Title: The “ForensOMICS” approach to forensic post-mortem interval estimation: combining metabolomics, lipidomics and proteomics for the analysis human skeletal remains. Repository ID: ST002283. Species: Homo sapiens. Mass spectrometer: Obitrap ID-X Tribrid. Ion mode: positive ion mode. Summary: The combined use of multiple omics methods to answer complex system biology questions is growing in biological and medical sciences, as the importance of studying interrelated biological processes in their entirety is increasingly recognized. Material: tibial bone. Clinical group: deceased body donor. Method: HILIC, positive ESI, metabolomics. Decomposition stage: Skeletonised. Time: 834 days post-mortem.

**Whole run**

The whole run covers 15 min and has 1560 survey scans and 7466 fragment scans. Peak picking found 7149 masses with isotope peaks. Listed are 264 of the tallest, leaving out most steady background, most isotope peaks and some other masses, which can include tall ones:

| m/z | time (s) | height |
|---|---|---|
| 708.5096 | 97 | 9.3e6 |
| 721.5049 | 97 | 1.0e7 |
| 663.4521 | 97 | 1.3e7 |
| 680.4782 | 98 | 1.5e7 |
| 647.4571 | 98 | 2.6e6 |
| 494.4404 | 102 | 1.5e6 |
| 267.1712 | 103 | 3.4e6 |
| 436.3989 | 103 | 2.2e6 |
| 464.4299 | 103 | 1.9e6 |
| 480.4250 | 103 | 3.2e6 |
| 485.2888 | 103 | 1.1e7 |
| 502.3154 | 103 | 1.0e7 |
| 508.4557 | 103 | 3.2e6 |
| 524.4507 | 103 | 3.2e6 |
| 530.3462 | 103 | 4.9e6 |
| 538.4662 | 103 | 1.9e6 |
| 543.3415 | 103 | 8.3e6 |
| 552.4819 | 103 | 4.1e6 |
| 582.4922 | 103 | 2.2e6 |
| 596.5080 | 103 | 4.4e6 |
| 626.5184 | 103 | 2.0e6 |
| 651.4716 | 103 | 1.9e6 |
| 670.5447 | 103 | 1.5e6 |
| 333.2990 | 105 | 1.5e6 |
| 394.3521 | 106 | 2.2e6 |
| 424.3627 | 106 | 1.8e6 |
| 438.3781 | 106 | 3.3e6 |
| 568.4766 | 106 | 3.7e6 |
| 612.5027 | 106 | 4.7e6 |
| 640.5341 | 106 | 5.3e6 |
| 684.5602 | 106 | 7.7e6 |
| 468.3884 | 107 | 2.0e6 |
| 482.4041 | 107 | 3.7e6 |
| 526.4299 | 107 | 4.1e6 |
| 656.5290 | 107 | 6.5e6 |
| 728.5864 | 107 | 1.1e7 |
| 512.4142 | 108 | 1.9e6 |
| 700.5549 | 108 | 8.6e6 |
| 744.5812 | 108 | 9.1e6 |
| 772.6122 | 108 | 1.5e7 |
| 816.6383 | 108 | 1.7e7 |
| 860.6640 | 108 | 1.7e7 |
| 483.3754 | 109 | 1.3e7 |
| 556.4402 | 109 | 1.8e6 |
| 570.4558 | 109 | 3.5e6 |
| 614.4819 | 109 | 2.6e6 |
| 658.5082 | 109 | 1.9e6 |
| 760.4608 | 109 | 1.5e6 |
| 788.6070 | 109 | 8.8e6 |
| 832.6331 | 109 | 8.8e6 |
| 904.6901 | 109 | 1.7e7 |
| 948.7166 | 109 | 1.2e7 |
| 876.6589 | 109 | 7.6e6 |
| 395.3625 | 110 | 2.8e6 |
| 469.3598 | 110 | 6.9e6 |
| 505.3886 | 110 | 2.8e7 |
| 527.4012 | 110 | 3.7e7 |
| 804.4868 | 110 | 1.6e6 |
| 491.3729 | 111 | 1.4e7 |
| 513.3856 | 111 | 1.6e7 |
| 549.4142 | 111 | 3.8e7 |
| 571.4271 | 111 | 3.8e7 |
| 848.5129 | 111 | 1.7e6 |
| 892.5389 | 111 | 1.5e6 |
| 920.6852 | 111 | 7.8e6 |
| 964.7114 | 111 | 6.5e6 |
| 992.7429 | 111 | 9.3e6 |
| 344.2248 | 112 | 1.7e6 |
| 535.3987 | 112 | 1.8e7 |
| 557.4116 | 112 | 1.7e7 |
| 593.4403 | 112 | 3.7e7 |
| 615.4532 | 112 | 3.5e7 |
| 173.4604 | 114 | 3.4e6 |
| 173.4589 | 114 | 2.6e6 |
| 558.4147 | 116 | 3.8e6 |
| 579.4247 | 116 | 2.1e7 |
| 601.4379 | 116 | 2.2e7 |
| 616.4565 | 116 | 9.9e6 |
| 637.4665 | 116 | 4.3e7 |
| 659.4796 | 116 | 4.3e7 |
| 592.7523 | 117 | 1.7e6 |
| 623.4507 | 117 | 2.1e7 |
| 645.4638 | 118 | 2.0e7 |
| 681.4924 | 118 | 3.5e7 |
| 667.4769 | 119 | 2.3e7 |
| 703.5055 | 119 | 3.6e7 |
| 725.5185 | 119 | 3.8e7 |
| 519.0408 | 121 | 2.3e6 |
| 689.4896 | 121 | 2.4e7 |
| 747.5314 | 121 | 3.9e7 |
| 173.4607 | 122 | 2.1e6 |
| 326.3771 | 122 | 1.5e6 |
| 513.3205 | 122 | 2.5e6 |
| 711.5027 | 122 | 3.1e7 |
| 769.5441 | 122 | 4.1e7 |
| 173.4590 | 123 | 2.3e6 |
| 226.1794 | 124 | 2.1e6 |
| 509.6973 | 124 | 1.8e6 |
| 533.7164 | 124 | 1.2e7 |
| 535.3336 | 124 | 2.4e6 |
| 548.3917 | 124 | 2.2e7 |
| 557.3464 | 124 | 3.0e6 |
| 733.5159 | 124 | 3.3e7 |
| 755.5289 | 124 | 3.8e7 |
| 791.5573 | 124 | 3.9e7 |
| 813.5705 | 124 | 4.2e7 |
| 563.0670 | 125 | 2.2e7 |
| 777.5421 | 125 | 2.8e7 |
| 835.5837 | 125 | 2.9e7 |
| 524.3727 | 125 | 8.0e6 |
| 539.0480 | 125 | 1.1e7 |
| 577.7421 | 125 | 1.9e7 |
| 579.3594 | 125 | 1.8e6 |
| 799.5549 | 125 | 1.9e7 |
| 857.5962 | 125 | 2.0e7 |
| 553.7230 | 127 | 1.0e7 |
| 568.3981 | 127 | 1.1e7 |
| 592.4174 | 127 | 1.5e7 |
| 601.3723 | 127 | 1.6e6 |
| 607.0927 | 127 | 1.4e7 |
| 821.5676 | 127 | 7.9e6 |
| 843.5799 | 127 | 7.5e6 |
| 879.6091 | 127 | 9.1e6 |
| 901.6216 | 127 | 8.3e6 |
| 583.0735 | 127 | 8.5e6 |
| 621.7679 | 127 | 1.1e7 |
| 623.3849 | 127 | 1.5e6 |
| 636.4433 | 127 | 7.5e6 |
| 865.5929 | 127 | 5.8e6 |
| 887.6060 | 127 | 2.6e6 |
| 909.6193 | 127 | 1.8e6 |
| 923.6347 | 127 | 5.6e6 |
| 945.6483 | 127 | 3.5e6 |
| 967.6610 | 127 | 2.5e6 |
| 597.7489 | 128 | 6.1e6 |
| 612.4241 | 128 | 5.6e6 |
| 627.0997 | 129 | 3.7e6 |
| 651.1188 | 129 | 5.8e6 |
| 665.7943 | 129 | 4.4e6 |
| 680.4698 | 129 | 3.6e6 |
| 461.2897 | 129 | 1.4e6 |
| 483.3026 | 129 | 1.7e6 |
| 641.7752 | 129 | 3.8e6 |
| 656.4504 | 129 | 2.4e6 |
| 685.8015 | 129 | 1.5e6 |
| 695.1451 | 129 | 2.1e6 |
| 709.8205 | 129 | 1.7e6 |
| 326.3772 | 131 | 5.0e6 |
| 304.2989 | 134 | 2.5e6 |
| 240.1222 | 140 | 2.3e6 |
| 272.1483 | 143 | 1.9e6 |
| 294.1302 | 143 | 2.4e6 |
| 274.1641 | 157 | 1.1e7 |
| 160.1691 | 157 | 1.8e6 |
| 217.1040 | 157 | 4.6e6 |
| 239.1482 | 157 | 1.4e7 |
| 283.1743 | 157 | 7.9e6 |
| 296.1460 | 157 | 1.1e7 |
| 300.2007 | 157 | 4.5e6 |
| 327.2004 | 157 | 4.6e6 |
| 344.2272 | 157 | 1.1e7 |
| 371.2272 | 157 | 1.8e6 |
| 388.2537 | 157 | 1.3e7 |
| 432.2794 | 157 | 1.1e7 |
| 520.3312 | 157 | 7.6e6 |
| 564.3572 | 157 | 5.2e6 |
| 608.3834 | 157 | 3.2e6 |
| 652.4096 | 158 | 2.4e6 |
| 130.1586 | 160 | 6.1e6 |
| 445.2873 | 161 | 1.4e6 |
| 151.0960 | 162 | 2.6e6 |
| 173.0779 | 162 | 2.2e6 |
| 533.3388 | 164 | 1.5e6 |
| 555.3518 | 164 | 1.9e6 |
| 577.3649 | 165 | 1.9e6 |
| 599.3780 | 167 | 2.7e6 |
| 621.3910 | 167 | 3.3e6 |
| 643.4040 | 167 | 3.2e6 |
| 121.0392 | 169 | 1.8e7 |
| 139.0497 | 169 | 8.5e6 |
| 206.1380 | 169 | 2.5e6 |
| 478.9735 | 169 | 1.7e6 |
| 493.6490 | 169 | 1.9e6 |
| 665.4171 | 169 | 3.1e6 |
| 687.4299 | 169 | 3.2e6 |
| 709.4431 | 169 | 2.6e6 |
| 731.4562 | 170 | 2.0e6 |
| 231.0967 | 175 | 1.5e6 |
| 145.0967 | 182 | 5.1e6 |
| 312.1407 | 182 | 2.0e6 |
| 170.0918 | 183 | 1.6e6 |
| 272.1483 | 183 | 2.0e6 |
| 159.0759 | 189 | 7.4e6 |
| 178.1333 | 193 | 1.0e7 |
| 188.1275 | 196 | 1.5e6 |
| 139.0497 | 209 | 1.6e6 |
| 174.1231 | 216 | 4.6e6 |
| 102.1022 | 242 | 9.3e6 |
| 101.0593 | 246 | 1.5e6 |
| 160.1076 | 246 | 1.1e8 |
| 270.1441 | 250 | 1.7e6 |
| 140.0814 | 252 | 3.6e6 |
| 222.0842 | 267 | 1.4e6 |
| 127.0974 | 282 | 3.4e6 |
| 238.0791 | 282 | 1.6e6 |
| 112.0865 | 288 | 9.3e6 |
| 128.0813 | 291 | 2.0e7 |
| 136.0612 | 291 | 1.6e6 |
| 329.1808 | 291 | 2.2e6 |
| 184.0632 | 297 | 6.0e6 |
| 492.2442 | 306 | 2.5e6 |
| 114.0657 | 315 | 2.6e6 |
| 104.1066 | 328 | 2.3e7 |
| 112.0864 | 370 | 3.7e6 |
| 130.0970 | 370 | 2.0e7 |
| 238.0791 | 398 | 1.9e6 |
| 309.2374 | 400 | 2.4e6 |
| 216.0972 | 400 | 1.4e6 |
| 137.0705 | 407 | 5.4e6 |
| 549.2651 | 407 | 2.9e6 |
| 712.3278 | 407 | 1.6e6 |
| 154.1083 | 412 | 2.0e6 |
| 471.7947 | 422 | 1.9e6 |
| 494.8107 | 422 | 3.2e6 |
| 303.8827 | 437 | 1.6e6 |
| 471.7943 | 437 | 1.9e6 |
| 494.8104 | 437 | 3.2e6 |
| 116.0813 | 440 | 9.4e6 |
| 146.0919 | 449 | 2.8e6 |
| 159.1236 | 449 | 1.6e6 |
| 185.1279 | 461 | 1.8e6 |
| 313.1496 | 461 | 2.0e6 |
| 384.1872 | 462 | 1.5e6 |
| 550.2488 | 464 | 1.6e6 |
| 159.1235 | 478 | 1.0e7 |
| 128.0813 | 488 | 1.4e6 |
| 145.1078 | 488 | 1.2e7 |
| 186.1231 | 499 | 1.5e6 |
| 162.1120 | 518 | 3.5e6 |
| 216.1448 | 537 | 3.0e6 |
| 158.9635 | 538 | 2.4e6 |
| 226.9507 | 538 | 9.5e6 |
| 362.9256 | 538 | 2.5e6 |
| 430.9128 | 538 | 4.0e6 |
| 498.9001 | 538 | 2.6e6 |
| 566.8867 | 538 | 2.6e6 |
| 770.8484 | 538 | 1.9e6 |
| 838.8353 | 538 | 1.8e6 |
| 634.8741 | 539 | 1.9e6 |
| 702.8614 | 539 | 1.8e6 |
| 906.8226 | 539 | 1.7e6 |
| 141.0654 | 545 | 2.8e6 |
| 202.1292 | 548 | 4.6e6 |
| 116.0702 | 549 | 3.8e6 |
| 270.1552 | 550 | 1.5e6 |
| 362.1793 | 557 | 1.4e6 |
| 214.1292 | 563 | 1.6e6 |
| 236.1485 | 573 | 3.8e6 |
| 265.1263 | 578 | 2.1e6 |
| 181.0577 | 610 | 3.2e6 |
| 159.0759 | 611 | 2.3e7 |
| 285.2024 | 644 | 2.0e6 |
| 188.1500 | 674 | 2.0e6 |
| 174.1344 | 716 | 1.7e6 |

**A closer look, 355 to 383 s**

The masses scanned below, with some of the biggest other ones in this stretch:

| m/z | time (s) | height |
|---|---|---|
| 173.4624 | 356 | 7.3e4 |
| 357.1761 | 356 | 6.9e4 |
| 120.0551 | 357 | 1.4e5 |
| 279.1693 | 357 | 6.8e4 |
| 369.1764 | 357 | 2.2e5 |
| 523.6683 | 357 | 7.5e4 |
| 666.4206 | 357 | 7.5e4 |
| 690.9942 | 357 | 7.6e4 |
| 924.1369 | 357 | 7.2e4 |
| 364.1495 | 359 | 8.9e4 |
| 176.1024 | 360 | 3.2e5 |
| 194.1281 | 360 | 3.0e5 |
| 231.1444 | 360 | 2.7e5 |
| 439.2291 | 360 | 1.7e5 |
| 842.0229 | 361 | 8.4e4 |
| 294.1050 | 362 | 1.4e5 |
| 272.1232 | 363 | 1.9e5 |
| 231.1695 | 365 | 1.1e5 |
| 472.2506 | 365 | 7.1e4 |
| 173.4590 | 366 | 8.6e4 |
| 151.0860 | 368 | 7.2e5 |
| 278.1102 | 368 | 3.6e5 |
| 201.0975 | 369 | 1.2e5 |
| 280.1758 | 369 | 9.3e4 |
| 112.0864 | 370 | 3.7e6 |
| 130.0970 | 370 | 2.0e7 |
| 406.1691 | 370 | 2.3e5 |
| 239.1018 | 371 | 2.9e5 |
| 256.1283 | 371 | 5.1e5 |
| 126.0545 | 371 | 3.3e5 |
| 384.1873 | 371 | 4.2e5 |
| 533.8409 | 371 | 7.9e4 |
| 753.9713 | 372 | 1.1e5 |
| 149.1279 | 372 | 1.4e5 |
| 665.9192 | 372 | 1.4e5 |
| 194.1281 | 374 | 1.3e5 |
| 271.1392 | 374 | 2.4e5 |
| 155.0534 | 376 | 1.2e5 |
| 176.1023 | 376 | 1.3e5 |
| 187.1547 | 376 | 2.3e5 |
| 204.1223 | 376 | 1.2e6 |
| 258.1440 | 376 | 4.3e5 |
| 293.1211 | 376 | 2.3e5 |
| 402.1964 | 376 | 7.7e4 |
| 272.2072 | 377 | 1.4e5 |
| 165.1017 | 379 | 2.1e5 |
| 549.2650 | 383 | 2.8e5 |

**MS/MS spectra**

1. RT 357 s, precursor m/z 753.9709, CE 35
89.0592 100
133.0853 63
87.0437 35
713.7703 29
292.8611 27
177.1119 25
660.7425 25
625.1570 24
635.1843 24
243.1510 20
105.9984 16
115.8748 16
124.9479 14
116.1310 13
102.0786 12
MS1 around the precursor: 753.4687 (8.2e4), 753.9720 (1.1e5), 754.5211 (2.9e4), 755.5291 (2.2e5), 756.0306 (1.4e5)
Unknown. The spectrum may be mixed.

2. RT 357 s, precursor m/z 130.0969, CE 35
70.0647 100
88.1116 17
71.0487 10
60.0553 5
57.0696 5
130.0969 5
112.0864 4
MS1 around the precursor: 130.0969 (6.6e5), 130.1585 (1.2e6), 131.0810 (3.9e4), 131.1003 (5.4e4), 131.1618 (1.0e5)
Ion C5H12N3O+, likely [M+H]+ of C5H11N3O; structure open. Confidence 0.88. The spectrum may be mixed.
Annotated peaks:
  130.0969 C5H12N3O+ precursor
  112.0864 C5H10N3+
  71.0487 C4H7O+
  70.0647 C4H8N+
  57.0696 C4H9+
Ranked candidates for C5H11N3O [M+H]+:
  4-guanidinobutanal, N=C(N)NCCCC=O (30%)
  2-hydroxypyrrolidine-1-carboximidamide, N=C(N)N1CCCC1O (15%)
  none of these (55%)

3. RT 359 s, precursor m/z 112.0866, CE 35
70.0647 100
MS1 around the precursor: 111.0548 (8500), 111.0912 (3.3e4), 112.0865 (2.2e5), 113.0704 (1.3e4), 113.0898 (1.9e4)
Comes out with scan 2, and together they fit one molecule, C5H11N3O, as [M+H]+ there and [M+H-H2O]+ here. That would make the ion C5H10N3+.
Annotated peaks:
  70.0647 C4H8N+
Ranked candidates for C5H9N3 [M+H]+:
  2,5-dihydropyrrole-1-carboximidamide, N=C(N)N1CC=CC1 (27%)
  pyrrolidin-2-ylcyanamide, N#CNC1CCCN1 (15%)
  none of these (58%)

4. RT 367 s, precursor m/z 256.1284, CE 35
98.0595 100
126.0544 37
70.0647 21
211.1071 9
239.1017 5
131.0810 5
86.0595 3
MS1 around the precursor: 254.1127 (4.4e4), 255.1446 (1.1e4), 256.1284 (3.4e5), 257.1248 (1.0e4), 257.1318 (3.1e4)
Ion C11H18N3O4+, likely [M+H]+ of C11H17N3O4; structure open. Confidence 0.99. Likely class: Carboxylic acids and derivatives.
Annotated peaks:
  239.1017 C11H15N2O4+
  211.1071 C10H15N2O3+
  131.0810 C5H11N2O2+
  126.0544 C6H8NO2+
  98.0595 C5H8NO+
  70.0647 C4H8N+
Ranked candidates for C11H17N3O4 [M+H]+:
  NC(=O)C1COCCN1C(=O)CN1CCCC1=O (in silico) (5%)
  NC(=O)C1CC(O)CN1C(=O)C1CCCN1C=O (in silico) (5%)
  none of these (90%)

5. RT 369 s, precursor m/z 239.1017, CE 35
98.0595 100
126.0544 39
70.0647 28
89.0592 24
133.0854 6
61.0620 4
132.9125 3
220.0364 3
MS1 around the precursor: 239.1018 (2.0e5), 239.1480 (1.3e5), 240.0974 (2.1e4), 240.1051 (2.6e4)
Comes out with scan 4, and the two masses fit one molecule, C11H17N3O4, as [M+H]+ there and [M+H-NH3]+ here. That would make the ion C11H15N2O4+.
Annotated peaks:
  126.0544 C6H8NO2+
  98.0595 C5H8NO+
  89.0592 C4H9O2+
  70.0647 C4H8N+

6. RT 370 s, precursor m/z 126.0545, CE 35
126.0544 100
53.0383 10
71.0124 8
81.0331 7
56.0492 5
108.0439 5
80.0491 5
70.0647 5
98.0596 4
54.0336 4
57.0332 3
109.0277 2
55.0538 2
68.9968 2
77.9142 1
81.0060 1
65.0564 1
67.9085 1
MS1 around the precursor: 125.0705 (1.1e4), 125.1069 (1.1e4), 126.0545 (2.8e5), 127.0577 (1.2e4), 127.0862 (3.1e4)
Composition C6H8NO2+; not identified further. Possibly formed in the source. Confidence 1.00.
Annotated peaks:
  126.0544 C6H8NO2+ precursor
  109.0277 C6H5O2+
  108.0439 C6H6NO+
  98.0596 C5H8NO+
  81.0331 C5H5O+
  80.0491 C5H6N+
  71.0124 C3H3O2+
  70.0647 C4H8N+
  68.9968 C3HO2+
  57.0332 C3H5O+
  56.0492 C3H6N+
  55.0538 C4H7+
  54.0336 C3H4N+
  53.0383 C4H5+

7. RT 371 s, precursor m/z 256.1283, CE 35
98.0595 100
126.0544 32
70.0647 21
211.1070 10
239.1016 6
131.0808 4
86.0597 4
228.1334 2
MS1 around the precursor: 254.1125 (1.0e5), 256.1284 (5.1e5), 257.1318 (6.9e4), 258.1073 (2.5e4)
Ion C11H18N3O4+, likely [M+H]+ of C11H17N3O4; structure open. Confidence 0.99. Likely class: Carboxylic acids and derivatives.
Annotated peaks:
  239.1016 C11H15N2O4+
  211.1070 C10H15N2O3+
  126.0544 C6H8NO2+
  98.0595 C5H8NO+
  70.0647 C4H8N+
Ranked candidates for C11H17N3O4 [M+H]+:
  NC(=O)C1COCCN1C(=O)CN1CCCC1=O (in silico) (5%)
  NC(=O)C1CC(O)CN1C(=O)C1CCCN1C=O (in silico) (5%)
  none of these (90%)

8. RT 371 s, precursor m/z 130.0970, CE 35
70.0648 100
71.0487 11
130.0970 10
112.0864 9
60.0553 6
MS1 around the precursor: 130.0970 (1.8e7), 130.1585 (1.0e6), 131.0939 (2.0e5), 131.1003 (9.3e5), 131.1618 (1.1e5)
Composition C5H12N3O+; not identified further. Confidence 1.00.
Annotated peaks:
  130.0970 C5H12N3O+ precursor
  112.0864 C5H10N3+
  71.0487 C4H7O+
  70.0648 C4H8N+

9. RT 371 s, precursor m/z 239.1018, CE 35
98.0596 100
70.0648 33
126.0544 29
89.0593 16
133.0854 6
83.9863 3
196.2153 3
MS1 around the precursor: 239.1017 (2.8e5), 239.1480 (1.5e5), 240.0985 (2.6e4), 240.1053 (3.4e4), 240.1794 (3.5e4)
Appears at about the same time as scan 4, and the two masses fit one molecule, C11H17N3O4, as [M+H]+ there and [M+H-NH3]+ here. So this ion is probably C11H15N2O4+.
Annotated peaks:
  126.0544 C6H8NO2+
  98.0596 C5H8NO+
  89.0593 C4H9O2+
  70.0648 C4H8N+

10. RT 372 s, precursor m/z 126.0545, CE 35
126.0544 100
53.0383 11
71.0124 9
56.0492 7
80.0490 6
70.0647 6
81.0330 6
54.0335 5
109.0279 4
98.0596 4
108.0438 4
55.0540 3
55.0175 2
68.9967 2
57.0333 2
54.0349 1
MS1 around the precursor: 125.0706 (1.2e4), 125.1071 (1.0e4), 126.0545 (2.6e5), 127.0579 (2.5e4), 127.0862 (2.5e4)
Composition C6H8NO2+; not identified further. Possibly formed in the source. Confidence 1.00.
Annotated peaks:
  126.0544 C6H8NO2+ precursor
  109.0279 C6H5O2+
  108.0438 C6H6NO+
  98.0596 C5H8NO+
  81.0330 C5H5O+
  80.0490 C5H6N+
  71.0124 C3H3O2+
  70.0647 C4H8N+
  68.9967 C3HO2+
  57.0333 C3H5O+
  56.0492 C3H6N+
  55.0540 C4H7+
  55.0175 C3H3O+
  54.0335 C3H4N+
  53.0383 C4H5+

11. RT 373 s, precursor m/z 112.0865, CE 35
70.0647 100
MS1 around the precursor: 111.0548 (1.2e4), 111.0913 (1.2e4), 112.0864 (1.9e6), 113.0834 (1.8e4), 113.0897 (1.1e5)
This mass peaks at the same time as that of scan 2, and the two masses fit one molecule, C5H11N3O, as [M+H]+ there and [M+H-H2O]+ here. So this ion is probably C5H10N3+.
Annotated peaks:
  70.0647 C4H8N+
Ranked candidates for C5H9N3 [M+H]+:
  2,5-dihydropyrrole-1-carboximidamide, N=C(N)N1CC=CC1 (30%)
  pyrrolidin-2-ylcyanamide, N#CNC1CCCN1 (17%)
  none of these (53%)

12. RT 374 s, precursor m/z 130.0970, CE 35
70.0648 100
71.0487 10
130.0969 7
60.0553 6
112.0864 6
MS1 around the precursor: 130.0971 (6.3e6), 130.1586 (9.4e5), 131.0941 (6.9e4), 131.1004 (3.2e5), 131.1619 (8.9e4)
Ion C5H12N3O+, likely [M+H]+ of C5H11N3O; structure open. Confidence 0.88.
Annotated peaks:
  130.0969 C5H12N3O+ precursor
  112.0864 C5H10N3+
  71.0487 C4H7O+
  70.0648 C4H8N+
Ranked candidates for C5H11N3O [M+H]+:
  4-guanidinobutanal, N=C(N)NCCCC=O (30%)
  2-hydroxypyrrolidine-1-carboximidamide, N=C(N)N1CCCC1O (15%)
  none of these (55%)

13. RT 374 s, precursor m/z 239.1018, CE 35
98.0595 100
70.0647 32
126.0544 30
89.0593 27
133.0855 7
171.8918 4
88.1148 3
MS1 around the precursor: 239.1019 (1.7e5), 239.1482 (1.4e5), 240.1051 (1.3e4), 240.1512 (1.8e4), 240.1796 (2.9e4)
Appears at about the same time as scan 4, and together they fit one molecule, C11H17N3O4, as [M+H]+ there and [M+H-NH3]+ here. That would make the ion C11H15N2O4+.
Annotated peaks:
  126.0544 C6H8NO2+
  98.0595 C5H8NO+
  89.0593 C4H9O2+
  70.0647 C4H8N+

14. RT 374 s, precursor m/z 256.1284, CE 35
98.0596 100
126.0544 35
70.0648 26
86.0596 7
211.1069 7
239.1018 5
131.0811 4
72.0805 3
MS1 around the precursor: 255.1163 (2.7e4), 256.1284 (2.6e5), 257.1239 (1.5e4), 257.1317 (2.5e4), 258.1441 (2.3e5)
Ion C11H18N3O4+, likely [M+H]+ of C11H17N3O4; structure open. Confidence 0.99. Likely class: Carboxylic acids and derivatives.
Annotated peaks:
  239.1018 C11H15N2O4+
  211.1069 C10H15N2O3+
  131.0811 C5H11N2O2+
  126.0544 C6H8NO2+
  98.0596 C5H8NO+
  86.0596 C4H8NO+
  70.0648 C4H8N+
Ranked candidates for C11H17N3O4 [M+H]+:
  NC(=O)C1COCCN1C(=O)CN1CCCC1=O (in silico) (5%)
  NC(=O)C1CC(O)CN1C(=O)C1CCCN1C=O (in silico) (5%)
  none of these (90%)

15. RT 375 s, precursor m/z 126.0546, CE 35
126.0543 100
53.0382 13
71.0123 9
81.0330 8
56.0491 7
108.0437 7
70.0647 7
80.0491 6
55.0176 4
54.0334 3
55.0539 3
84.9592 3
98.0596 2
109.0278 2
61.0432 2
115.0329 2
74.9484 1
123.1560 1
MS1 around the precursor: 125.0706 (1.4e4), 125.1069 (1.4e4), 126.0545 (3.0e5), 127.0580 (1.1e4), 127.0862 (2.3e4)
Composition C6H8NO2+; not identified further. Possibly formed in the source. Confidence 1.00.
Annotated peaks:
  126.0543 C6H8NO2+ precursor
  109.0278 C6H5O2+
  108.0437 C6H6NO+
  98.0596 C5H8NO+
  81.0330 C5H5O+
  80.0491 C5H6N+
  71.0123 C3H3O2+
  70.0647 C4H8N+
  56.0491 C3H6N+
  55.0539 C4H7+
  55.0176 C3H3O+
  54.0334 C3H4N+
  53.0382 C4H5+

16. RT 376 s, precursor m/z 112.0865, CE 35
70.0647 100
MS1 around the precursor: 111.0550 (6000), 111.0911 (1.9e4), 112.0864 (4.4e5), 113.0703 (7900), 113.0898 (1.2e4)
This mass peaks at the same time as that of scan 2, and the two masses fit one molecule, C5H11N3O, as [M+H]+ there and [M+H-H2O]+ here. The ion is then C5H10N3+.
Annotated peaks:
  70.0647 C4H8N+
Ranked candidates for C5H9N3 [M+H]+:
  2,5-dihydropyrrole-1-carboximidamide, N=C(N)N1CC=CC1 (30%)
  pyrrolidin-2-ylcyanamide, N#CNC1CCCN1 (17%)
  none of these (53%)

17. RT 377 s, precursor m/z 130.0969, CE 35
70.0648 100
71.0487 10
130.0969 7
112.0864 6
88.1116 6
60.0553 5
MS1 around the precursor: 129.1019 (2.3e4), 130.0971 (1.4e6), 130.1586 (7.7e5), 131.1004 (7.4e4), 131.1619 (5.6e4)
Ion C5H12N3O+, likely [M+H]+ of C5H11N3O; structure open. Confidence 0.88.
Annotated peaks:
  130.0969 C5H12N3O+ precursor
  112.0864 C5H10N3+
  71.0487 C4H7O+
  70.0648 C4H8N+
Ranked candidates for C5H11N3O [M+H]+:
  4-guanidinobutanal, N=C(N)NCCCC=O (30%)
  2-hydroxypyrrolidine-1-carboximidamide, N=C(N)N1CCCC1O (15%)
  none of these (55%)

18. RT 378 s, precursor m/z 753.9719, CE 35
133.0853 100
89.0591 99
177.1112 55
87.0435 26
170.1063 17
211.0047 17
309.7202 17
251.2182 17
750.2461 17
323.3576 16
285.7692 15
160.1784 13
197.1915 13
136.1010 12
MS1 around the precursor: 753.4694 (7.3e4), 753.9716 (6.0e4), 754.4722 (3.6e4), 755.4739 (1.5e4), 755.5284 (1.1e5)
No confident match or formula. The spectrum may be mixed.

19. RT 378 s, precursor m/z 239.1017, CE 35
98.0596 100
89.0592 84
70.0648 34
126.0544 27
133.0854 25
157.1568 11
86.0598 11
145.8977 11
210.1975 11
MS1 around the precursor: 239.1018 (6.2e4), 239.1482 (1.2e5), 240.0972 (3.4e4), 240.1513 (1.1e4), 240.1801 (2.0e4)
Appears at about the same time as scan 4, and together they fit one molecule, C11H17N3O4, as [M+H]+ there and [M+H-NH3]+ here. That would make the ion C11H15N2O4+.
Annotated peaks:
  126.0544 C6H8NO2+
  98.0596 C5H8NO+
  89.0592 C4H9O2+
  86.0598 C4H8NO+
  70.0648 C4H8N+
Ranked candidates for C11H14N2O4 [M+H]+:
  2-[[2-(2-oxopyrrolidin-1-yl)acetyl]amino]pent-4-ynoic acid, C#CCC(NC(=O)CN1CCCC1=O)C(=O)O (37%)
  C#CCN(CC(=O)O)C(=O)CN1CCCC1=O (13%)
  Dietziamide C, CC1NC(=O)C(CC2=C(O)C(C)NC2=O)=C1O (3%)
  none of these (47%)

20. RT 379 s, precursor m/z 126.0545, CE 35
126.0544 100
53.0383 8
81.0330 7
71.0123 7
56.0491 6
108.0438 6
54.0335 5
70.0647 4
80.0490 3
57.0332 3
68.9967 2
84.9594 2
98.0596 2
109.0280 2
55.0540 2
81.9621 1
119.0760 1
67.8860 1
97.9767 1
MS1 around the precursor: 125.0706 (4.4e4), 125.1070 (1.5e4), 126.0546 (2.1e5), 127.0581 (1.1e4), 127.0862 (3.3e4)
Composition C6H8NO2+; not identified further. Possibly formed in the source. Confidence 1.00.
Annotated peaks:
  126.0544 C6H8NO2+ precursor
  109.0280 C6H5O2+
  108.0438 C6H6NO+
  98.0596 C5H8NO+
  81.0330 C5H5O+
  80.0490 C5H6N+
  71.0123 C3H3O2+
  70.0647 C4H8N+
  68.9967 C3HO2+
  57.0332 C3H5O+
  56.0491 C3H6N+
  55.0540 C4H7+
  54.0335 C3H4N+
  53.0383 C4H5+

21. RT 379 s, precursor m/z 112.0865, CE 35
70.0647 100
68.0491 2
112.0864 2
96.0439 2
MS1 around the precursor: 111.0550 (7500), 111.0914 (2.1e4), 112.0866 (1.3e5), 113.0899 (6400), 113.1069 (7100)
This mass peaks at the same time as that of scan 2, and the two masses fit one molecule, C5H11N3O, as [M+H]+ there and [M+H-H2O]+ here. So this ion is probably C5H10N3+.
Annotated peaks:
  112.0864 C5H10N3+ precursor
  70.0647 C4H8N+

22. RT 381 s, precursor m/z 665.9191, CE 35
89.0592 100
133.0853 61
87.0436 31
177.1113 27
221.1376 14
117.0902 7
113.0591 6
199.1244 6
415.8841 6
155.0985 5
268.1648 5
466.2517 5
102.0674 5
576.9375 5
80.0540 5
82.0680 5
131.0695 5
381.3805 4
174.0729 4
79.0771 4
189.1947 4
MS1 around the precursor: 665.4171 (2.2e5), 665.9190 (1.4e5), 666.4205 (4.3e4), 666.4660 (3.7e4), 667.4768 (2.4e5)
Unknown. The spectrum may be mixed.

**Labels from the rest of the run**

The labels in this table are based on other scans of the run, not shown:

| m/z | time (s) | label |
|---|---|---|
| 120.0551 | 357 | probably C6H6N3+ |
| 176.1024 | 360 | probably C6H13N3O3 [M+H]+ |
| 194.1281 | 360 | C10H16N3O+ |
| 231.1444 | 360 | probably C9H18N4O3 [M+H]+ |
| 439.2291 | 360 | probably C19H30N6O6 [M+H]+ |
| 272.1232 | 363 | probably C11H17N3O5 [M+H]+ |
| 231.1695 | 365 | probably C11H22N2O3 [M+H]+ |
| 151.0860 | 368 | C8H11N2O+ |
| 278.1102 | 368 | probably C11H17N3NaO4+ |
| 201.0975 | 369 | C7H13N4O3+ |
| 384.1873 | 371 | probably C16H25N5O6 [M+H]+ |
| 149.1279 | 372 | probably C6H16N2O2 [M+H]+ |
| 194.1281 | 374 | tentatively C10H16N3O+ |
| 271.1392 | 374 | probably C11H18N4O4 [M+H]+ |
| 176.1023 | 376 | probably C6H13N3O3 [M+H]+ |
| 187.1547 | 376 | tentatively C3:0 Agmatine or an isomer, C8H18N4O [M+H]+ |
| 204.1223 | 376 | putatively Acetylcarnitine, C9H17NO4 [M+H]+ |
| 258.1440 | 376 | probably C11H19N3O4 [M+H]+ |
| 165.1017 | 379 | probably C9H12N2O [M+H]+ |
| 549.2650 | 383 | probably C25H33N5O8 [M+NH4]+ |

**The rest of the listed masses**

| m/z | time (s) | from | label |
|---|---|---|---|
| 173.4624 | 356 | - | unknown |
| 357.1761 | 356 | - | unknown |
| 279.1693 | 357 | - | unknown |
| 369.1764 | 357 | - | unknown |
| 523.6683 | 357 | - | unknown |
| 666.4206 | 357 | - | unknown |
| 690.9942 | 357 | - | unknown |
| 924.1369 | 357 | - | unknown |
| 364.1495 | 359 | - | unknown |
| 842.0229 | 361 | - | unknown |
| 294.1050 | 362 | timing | probably [M+Na]+ of the molecule that gives 272.1232 (C11H17N3O5) |
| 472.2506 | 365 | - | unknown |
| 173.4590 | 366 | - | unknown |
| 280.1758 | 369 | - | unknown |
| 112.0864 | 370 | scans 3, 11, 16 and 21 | probably C5H9N3 [M+H]+ |
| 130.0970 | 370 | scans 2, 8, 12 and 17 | probably C5H11N3O [M+H]+ (the spectrum may be mixed) |
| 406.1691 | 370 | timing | probably [M+Na]+ of the molecule that gives 384.1873 (C16H25N5O6) |
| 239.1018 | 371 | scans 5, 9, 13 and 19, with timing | probably [M+H-NH3]+ of the molecule that gives 256.1283 (C11H17N3O4) |
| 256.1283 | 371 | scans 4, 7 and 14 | probably C11H17N3O4 [M+H]+ |
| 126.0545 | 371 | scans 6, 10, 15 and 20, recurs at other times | C6H8NO2+ (perhaps background, or a peak's tail) |
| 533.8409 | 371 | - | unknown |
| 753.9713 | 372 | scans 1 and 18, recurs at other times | unknown (perhaps background, or a peak's tail) |
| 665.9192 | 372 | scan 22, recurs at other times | unknown (perhaps background, or a peak's tail) |
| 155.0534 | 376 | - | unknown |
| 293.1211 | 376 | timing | probably [M+Na]+ of the molecule that gives 271.1392 (C11H18N4O4) |
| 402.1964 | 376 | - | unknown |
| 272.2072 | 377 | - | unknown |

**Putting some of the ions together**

- At 363 s, 2 masses probably come from one molecule, C11H17N3O5: 272.1232 [M+H]+ and 294.1050 [M+Na]+.
- At 371 s, 2 masses probably come from one molecule, C11H17N3O4: 256.1283 [M+H]+ and 239.1018 [M+H-NH3]+.
- At 371 s, 2 masses probably come from one molecule, C16H25N5O6: 384.1873 [M+H]+ and 406.1691 [M+Na]+.
- At 374 s, 2 masses probably come from one molecule, C11H18N4O4: 271.1392 [M+H]+ and 293.1211 [M+Na]+.